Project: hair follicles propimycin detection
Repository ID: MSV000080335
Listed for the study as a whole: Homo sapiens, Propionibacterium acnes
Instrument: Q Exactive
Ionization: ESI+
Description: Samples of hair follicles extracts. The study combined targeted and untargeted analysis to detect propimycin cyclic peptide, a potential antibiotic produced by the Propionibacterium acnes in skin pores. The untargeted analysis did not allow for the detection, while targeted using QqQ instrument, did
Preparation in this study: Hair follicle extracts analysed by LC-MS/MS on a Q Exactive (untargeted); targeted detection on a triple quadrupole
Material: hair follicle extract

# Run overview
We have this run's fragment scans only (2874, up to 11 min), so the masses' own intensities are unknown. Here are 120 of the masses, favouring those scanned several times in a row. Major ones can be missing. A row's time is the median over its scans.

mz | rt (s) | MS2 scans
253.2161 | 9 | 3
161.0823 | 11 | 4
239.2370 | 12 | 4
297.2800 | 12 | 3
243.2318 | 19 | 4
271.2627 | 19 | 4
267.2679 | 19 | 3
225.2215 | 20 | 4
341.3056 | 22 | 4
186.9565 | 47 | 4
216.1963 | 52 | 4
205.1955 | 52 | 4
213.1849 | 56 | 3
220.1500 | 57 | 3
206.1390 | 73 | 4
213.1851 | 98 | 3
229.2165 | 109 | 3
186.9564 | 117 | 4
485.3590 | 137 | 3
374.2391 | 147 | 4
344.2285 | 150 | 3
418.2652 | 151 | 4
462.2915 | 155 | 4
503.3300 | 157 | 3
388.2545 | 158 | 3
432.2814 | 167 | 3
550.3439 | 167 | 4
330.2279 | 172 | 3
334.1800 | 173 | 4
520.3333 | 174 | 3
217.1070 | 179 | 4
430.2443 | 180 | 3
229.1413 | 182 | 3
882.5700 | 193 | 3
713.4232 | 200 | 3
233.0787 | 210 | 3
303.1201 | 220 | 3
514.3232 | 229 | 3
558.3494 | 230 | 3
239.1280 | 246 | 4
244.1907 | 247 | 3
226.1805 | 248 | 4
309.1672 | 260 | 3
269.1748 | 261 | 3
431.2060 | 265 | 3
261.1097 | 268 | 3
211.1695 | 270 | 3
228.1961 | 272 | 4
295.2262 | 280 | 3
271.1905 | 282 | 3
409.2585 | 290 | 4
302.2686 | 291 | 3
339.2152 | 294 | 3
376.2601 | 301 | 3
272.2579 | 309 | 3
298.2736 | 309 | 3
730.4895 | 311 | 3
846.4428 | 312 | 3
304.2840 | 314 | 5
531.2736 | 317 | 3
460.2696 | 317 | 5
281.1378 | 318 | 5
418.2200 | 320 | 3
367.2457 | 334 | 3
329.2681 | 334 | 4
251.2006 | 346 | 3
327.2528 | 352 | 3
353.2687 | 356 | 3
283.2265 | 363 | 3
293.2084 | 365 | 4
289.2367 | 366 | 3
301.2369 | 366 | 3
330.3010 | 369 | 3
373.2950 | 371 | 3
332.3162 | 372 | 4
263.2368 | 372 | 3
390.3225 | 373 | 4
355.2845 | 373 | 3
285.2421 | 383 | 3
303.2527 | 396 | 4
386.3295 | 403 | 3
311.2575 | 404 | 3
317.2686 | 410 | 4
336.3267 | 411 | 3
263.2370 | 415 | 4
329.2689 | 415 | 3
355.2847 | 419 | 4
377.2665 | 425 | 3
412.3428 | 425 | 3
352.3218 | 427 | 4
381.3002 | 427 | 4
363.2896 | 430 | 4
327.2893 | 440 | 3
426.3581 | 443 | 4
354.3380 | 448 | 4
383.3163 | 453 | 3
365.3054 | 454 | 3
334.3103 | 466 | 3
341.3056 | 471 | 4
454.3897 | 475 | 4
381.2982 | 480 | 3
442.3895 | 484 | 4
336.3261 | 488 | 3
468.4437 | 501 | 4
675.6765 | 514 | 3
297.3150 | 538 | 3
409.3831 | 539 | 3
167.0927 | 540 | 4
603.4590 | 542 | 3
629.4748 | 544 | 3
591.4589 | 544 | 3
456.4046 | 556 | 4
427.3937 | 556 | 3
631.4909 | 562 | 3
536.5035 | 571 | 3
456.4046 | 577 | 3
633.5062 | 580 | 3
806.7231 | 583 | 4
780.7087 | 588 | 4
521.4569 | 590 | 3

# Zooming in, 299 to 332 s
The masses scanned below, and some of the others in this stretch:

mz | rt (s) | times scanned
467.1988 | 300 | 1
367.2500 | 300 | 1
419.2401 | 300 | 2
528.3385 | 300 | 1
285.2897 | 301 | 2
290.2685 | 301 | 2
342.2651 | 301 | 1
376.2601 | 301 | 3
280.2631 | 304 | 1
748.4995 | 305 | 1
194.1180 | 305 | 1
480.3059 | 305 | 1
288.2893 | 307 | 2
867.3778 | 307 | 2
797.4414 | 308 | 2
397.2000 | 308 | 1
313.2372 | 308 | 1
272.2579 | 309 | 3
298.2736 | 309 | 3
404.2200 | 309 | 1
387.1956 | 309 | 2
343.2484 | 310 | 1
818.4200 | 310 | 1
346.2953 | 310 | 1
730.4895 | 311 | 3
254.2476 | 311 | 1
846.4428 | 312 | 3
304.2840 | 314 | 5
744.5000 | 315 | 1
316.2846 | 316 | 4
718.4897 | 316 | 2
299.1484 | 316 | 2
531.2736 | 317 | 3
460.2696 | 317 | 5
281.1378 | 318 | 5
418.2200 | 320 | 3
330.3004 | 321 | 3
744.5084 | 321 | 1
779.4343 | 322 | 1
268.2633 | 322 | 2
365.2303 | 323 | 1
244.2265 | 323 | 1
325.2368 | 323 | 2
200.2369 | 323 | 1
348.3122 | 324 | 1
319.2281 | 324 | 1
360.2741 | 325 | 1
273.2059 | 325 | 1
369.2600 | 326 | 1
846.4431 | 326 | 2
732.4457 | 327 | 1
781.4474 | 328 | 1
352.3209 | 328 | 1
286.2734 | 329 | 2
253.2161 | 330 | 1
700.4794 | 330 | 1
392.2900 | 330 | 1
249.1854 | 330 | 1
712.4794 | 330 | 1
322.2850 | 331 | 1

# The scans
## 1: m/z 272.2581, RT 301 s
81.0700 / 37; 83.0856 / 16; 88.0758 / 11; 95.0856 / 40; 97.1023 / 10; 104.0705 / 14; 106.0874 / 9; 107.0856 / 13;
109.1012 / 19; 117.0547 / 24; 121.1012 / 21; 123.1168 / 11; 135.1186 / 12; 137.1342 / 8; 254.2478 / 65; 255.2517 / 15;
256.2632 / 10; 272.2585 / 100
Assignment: Composition C16H34NO2+; not identified further.

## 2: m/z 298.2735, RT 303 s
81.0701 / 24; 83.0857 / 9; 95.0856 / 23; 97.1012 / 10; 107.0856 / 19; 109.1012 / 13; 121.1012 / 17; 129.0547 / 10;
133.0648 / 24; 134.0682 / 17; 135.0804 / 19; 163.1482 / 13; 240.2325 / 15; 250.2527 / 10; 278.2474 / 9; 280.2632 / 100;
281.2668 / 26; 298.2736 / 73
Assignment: Composition C18H36NO2+; not identified further.

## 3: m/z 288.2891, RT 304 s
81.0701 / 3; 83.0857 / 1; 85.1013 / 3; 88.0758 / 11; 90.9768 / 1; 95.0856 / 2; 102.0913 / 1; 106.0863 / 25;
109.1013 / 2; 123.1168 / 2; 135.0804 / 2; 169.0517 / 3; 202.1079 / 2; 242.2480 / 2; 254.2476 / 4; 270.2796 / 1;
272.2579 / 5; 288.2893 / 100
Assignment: Composition C17H38NO2+; not identified further.

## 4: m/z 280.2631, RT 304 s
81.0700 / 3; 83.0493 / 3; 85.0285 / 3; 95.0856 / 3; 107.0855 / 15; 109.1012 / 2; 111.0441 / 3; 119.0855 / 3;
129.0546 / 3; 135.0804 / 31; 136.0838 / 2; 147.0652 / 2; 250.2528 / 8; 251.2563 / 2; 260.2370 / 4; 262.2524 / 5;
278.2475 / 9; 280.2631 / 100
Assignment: Composition C18H34NO+; not identified further.

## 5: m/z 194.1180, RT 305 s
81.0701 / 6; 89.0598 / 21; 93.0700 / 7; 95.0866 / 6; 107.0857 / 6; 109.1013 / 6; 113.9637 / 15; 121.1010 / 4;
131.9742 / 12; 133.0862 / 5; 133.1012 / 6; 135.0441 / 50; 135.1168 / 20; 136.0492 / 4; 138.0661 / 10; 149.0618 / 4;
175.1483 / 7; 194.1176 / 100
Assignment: Composition C11H16NO2+; not identified further.

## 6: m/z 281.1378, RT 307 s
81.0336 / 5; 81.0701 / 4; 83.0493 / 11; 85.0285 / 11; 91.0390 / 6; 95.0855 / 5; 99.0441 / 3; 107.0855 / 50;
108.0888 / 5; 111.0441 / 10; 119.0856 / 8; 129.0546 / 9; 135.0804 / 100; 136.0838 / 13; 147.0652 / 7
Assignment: Composition C15H21O5+; not identified further.
Structure candidates for C15H22O6 [M+H-H2O]+, most likely first:
  Cc1ccc(C2OC(CO)C(O)C(C(O)CO)O2)cc1C: 9%
  Cc1ccc(C2OCC(O)C(C(O)C(O)CO)O2)c(C)c1: 5%
  something else: 86%

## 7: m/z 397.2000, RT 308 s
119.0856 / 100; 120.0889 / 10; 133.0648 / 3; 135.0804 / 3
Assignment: Composition C24H29O5+; not identified further.
Structure candidates for C24H30O6 [M+H-H2O]+, most likely first:
  Dimethyldibenzylidene sorbitol, Cc1ccc(C2OC3COC(c4ccc(C)c(C)c4)OC3C(C(O)CO)O2)cc1C: 21%
  Cc1ccc(C)c(C2OC3COC(c4cc(C)ccc4C)OC3C(C(O)CO)O2)c1: 7%
  something else: 72%

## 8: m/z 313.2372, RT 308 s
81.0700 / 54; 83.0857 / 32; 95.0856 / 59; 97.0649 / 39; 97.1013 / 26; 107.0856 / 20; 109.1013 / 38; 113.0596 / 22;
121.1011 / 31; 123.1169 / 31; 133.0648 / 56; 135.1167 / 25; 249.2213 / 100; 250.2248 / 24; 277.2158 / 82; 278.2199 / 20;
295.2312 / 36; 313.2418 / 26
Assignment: Composition C18H33O4+; not identified further.

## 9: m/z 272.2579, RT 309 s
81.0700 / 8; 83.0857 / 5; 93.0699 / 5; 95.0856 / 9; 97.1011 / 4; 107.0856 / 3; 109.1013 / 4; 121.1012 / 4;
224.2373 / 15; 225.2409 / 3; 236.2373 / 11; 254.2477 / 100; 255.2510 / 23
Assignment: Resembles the [M+H]+ spectrum of SPB 18:1;O2 (m/z 300.2897); the precursor differs by -C2H4. Ion C16H34NO2+, neutral C16H33NO2. The formula is firmer than the structure.

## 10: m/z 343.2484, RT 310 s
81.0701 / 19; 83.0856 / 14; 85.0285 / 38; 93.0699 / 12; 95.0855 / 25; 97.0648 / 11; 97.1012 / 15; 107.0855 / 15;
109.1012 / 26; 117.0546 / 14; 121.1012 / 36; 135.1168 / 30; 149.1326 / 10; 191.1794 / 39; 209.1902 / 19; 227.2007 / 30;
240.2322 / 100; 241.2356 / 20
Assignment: Low-mass fragments fit 109.1012 C8H13+, 97.1012 C7H13+, 95.0855 C7H11+, 85.0285 C4H5O2+, 81.0701 C6H9+.

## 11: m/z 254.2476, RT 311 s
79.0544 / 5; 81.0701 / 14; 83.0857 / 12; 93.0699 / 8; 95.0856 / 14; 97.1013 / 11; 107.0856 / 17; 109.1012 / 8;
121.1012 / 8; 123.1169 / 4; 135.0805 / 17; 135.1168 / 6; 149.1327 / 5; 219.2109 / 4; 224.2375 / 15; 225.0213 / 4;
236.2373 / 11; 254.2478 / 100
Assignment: Comes out with scan 9, and together they fit one molecule, C16H33NO2, as [M+H]+ there and [M+H-H2O]+ here. The ion is then C16H32NO+.

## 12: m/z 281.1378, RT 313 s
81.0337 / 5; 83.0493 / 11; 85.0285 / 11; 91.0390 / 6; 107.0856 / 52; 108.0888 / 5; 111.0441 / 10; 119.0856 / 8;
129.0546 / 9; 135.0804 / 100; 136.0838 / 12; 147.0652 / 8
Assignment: Composition C15H21O5+; not identified further.
Structure candidates for C15H22O6 [M+H-H2O]+, most likely first:
  Cc1ccc(C2OC(CO)C(O)C(C(O)CO)O2)cc1C: 9%
  Cc1ccc(C2OCC(O)C(C(O)C(O)CO)O2)c(C)c1: 5%
  something else: 86%

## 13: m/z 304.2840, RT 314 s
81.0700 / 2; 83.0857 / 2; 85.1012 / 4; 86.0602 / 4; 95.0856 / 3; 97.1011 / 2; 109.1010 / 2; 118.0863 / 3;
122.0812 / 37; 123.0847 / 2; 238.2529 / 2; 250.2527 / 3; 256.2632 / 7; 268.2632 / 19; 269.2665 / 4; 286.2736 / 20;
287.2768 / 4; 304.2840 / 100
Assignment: Composition C17H38NO3+; not identified further.

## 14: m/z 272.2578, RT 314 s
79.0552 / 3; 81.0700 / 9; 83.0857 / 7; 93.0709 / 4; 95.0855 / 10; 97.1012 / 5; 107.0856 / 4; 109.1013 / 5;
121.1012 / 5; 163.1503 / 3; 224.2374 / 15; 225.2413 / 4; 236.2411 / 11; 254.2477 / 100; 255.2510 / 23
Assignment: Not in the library, but it fragments like SPB 18:1;O2 offset by -28.0313 = -C2H4. Likely C16H33NO2, observed as [M+H]+. Treat the relationship as a lead only.

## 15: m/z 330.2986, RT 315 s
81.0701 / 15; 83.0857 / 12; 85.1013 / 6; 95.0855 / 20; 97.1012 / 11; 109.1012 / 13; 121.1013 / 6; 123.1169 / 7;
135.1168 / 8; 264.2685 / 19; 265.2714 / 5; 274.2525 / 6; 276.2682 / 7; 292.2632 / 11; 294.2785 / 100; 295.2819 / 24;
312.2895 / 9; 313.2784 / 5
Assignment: C19H40NO3+; most likely C19H39NO3 as [M+H]+. No structure assigned.
Structure candidates for C19H39NO3 [M+H]+, most likely first:
  Penaresidin A, CCC(C)C(O)CCCCCCCCCCC1NC(CO)C1O: 5%
  CCC(C)CC(O)CCCCCCCCCC1NC(CO)C1O: 3%
  something else: 92%

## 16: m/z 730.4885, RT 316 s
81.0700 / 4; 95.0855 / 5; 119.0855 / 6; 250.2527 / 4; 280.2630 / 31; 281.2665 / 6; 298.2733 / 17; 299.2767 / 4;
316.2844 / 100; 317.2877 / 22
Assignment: Low-mass fragments fit 119.0855 C9H11+. Ranked ion formulas (unconfirmed): C39H72NO9S+, score 0.15.

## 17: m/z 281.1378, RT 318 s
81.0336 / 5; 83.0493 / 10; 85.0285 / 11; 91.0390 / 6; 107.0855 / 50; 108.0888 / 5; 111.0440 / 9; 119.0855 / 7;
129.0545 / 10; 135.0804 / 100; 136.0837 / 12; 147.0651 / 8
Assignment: Composition C15H21O5+; not identified further.
Structure candidates for C15H22O6 [M+H-H2O]+, most likely first:
  Cc1ccc(C2OC(CO)C(O)C(C(O)CO)O2)cc1C: 9%
  Cc1ccc(C2OCC(O)C(C(O)C(O)CO)O2)c(C)c1: 5%
  something else: 86%

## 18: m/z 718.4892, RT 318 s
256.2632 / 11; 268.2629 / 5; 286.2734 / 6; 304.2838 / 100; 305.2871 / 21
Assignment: Ranked ion formulas (unconfirmed): C41H68NO9+, score 0.63. If right, neutral C41H67NO9, [M+H]+.

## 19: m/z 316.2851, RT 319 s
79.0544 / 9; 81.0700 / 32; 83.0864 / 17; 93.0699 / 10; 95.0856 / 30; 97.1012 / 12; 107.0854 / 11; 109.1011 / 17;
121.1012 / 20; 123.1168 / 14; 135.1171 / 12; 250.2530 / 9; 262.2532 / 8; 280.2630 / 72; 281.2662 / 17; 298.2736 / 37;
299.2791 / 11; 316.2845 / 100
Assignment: Composition C18H38NO3+; not identified further.

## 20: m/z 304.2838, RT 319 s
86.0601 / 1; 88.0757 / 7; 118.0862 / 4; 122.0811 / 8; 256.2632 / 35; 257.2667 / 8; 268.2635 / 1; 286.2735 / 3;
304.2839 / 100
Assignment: Composition C17H38NO3+; not identified further. Likely class: Organonitrogen compounds.

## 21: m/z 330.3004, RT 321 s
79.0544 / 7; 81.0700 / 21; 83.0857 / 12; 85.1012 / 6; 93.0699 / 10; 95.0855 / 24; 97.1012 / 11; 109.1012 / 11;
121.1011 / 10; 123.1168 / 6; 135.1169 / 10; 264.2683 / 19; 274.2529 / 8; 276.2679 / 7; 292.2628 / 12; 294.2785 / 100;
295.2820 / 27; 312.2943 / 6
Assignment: C19H40NO3+; most likely C19H39NO3 as [M+H]+. No structure assigned.
Structure candidates for C19H39NO3 [M+H]+, most likely first:
  Penaresidin A, CCC(C)C(O)CCCCCCCCCCC1NC(CO)C1O: 5%
  CCC(C)CC(O)CCCCCCCCCC1NC(CO)C1O: 3%
  something else: 92%

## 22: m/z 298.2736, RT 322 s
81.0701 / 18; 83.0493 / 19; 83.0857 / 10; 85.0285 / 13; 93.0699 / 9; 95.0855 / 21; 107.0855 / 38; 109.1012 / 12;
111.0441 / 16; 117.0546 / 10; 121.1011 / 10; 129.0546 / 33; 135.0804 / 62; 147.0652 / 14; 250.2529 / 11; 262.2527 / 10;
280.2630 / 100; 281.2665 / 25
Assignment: Composition C18H36NO2+; not identified further.

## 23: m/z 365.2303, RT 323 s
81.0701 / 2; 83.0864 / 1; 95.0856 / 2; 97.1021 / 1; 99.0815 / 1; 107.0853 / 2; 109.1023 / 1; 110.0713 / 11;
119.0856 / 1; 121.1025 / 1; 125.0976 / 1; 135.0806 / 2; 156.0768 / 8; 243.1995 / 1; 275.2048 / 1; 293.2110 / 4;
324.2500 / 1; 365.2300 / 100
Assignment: Composition C19H34NaO5+; not identified further. Another ion of the same compound would help confirm this.

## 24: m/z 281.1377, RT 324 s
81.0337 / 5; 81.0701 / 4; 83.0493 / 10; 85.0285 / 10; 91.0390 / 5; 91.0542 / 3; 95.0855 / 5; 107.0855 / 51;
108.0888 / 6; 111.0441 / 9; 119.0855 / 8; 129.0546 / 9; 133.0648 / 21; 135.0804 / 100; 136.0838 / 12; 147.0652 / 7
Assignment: Composition C15H21O5+; not identified further.
Structure candidates for C15H22O6 [M+H-H2O]+, most likely first:
  Cc1ccc(C2OC(CO)C(O)C(C(O)CO)O2)cc1C: 9%
  Cc1ccc(C2OCC(O)C(C(O)C(O)CO)O2)c(C)c1: 5%
  something else: 86%

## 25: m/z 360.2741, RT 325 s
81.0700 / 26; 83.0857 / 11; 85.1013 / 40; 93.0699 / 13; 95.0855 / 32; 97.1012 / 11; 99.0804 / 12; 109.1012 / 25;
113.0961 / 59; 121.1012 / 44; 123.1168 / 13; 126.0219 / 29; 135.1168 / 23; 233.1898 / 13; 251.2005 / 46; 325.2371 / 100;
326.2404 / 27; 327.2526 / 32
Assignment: Precursor loses H2O + NH3 to 325.2371. Tentatively the lipid MG 16:2;O (C19H34O5, [M+NH4]+).

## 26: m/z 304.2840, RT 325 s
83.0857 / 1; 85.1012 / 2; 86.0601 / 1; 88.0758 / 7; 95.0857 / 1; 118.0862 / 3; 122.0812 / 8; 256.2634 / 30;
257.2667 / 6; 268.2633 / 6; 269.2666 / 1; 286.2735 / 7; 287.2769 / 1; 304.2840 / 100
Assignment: Composition C17H38NO3+; not identified further. Likely class: Organonitrogen compounds.

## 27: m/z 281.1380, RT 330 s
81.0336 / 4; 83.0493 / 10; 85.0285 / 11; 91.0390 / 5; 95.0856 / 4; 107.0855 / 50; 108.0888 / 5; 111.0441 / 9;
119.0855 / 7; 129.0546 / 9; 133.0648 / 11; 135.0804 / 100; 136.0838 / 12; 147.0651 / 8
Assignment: Composition C15H21O5+; not identified further.
Structure candidates for C15H22O6 [M+H-H2O]+, most likely first:
  Cc1ccc(C2OC(CO)C(O)C(C(O)CO)O2)cc1C: 9%
  Cc1ccc(C2OCC(O)C(C(O)C(O)CO)O2)c(C)c1: 5%
  something else: 86%

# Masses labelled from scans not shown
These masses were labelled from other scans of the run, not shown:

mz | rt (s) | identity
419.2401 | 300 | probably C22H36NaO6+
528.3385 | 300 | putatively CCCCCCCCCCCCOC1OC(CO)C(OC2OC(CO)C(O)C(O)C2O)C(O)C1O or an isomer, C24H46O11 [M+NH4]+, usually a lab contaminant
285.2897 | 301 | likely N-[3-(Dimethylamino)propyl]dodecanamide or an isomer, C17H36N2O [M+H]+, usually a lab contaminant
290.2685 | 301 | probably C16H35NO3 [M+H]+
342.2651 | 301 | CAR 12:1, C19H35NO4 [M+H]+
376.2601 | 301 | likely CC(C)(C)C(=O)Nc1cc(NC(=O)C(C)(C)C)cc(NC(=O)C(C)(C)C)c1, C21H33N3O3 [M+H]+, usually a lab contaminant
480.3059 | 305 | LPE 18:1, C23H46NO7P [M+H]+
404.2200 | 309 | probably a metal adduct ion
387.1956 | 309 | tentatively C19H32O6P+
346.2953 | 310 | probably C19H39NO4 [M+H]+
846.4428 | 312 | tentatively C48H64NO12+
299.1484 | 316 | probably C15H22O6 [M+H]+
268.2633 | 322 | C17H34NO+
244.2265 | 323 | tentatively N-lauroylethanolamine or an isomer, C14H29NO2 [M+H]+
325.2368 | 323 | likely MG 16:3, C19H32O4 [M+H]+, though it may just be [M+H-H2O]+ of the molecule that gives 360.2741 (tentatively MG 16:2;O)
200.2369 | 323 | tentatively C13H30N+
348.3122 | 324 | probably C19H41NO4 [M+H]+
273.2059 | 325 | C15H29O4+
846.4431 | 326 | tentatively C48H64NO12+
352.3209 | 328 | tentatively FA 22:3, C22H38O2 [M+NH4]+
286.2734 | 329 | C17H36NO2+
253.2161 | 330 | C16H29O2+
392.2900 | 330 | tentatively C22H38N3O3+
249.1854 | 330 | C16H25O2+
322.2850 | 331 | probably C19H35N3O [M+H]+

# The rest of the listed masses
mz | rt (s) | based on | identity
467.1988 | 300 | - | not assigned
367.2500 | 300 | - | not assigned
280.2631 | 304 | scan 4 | C18H34NO+
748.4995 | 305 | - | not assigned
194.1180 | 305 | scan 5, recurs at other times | C11H16NO2+ (perhaps background, or a peak's tail)
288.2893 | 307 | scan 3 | C17H38NO2+
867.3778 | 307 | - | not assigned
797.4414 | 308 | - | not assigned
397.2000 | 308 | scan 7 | C24H29O5+
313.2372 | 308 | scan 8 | C18H33O4+
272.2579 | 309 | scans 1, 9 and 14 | probably C16H33NO2 [M+H]+
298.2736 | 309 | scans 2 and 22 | C18H36NO2+
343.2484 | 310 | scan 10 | not assigned
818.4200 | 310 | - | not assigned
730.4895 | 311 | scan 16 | not assigned
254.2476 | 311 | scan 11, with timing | probably [M+H-H2O]+ of the molecule that gives 272.2579 (C16H33NO2)
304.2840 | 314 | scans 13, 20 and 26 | C17H38NO3+
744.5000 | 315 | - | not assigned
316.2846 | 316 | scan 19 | C18H38NO3+
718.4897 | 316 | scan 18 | not assigned
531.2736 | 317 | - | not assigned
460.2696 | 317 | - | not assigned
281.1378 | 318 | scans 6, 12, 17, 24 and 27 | C15H21O5+
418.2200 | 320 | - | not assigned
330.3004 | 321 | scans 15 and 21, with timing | probably [M+H-H2O]+ of the molecule that gives 348.3122 (C19H41NO4)
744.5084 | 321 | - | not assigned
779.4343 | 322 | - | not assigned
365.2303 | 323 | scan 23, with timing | probably [M+Na]+ of the molecule that gives 360.2741 (tentatively MG 16:2;O)
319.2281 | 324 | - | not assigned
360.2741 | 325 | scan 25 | tentatively MG 16:2;O, C19H34O5 [M+NH4]+
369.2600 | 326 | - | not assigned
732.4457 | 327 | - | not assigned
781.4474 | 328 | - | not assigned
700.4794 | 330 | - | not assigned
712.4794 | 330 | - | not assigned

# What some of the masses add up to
- At 309 s, 2 masses probably come from one molecule, C16H33NO2: 272.2579 [M+H]+ and 254.2476 [M+H-H2O]+.
- At 324 s, 2 masses probably come from one molecule, C19H41NO4: 348.3122 [M+H]+ and 330.3004 [M+H-H2O]+.
- At 325 s, 2 masses probably come from one molecule, tentatively MG 16:2;O (C19H34O5): 360.2741 [M+NH4]+ and 365.2303 [M+Na]+.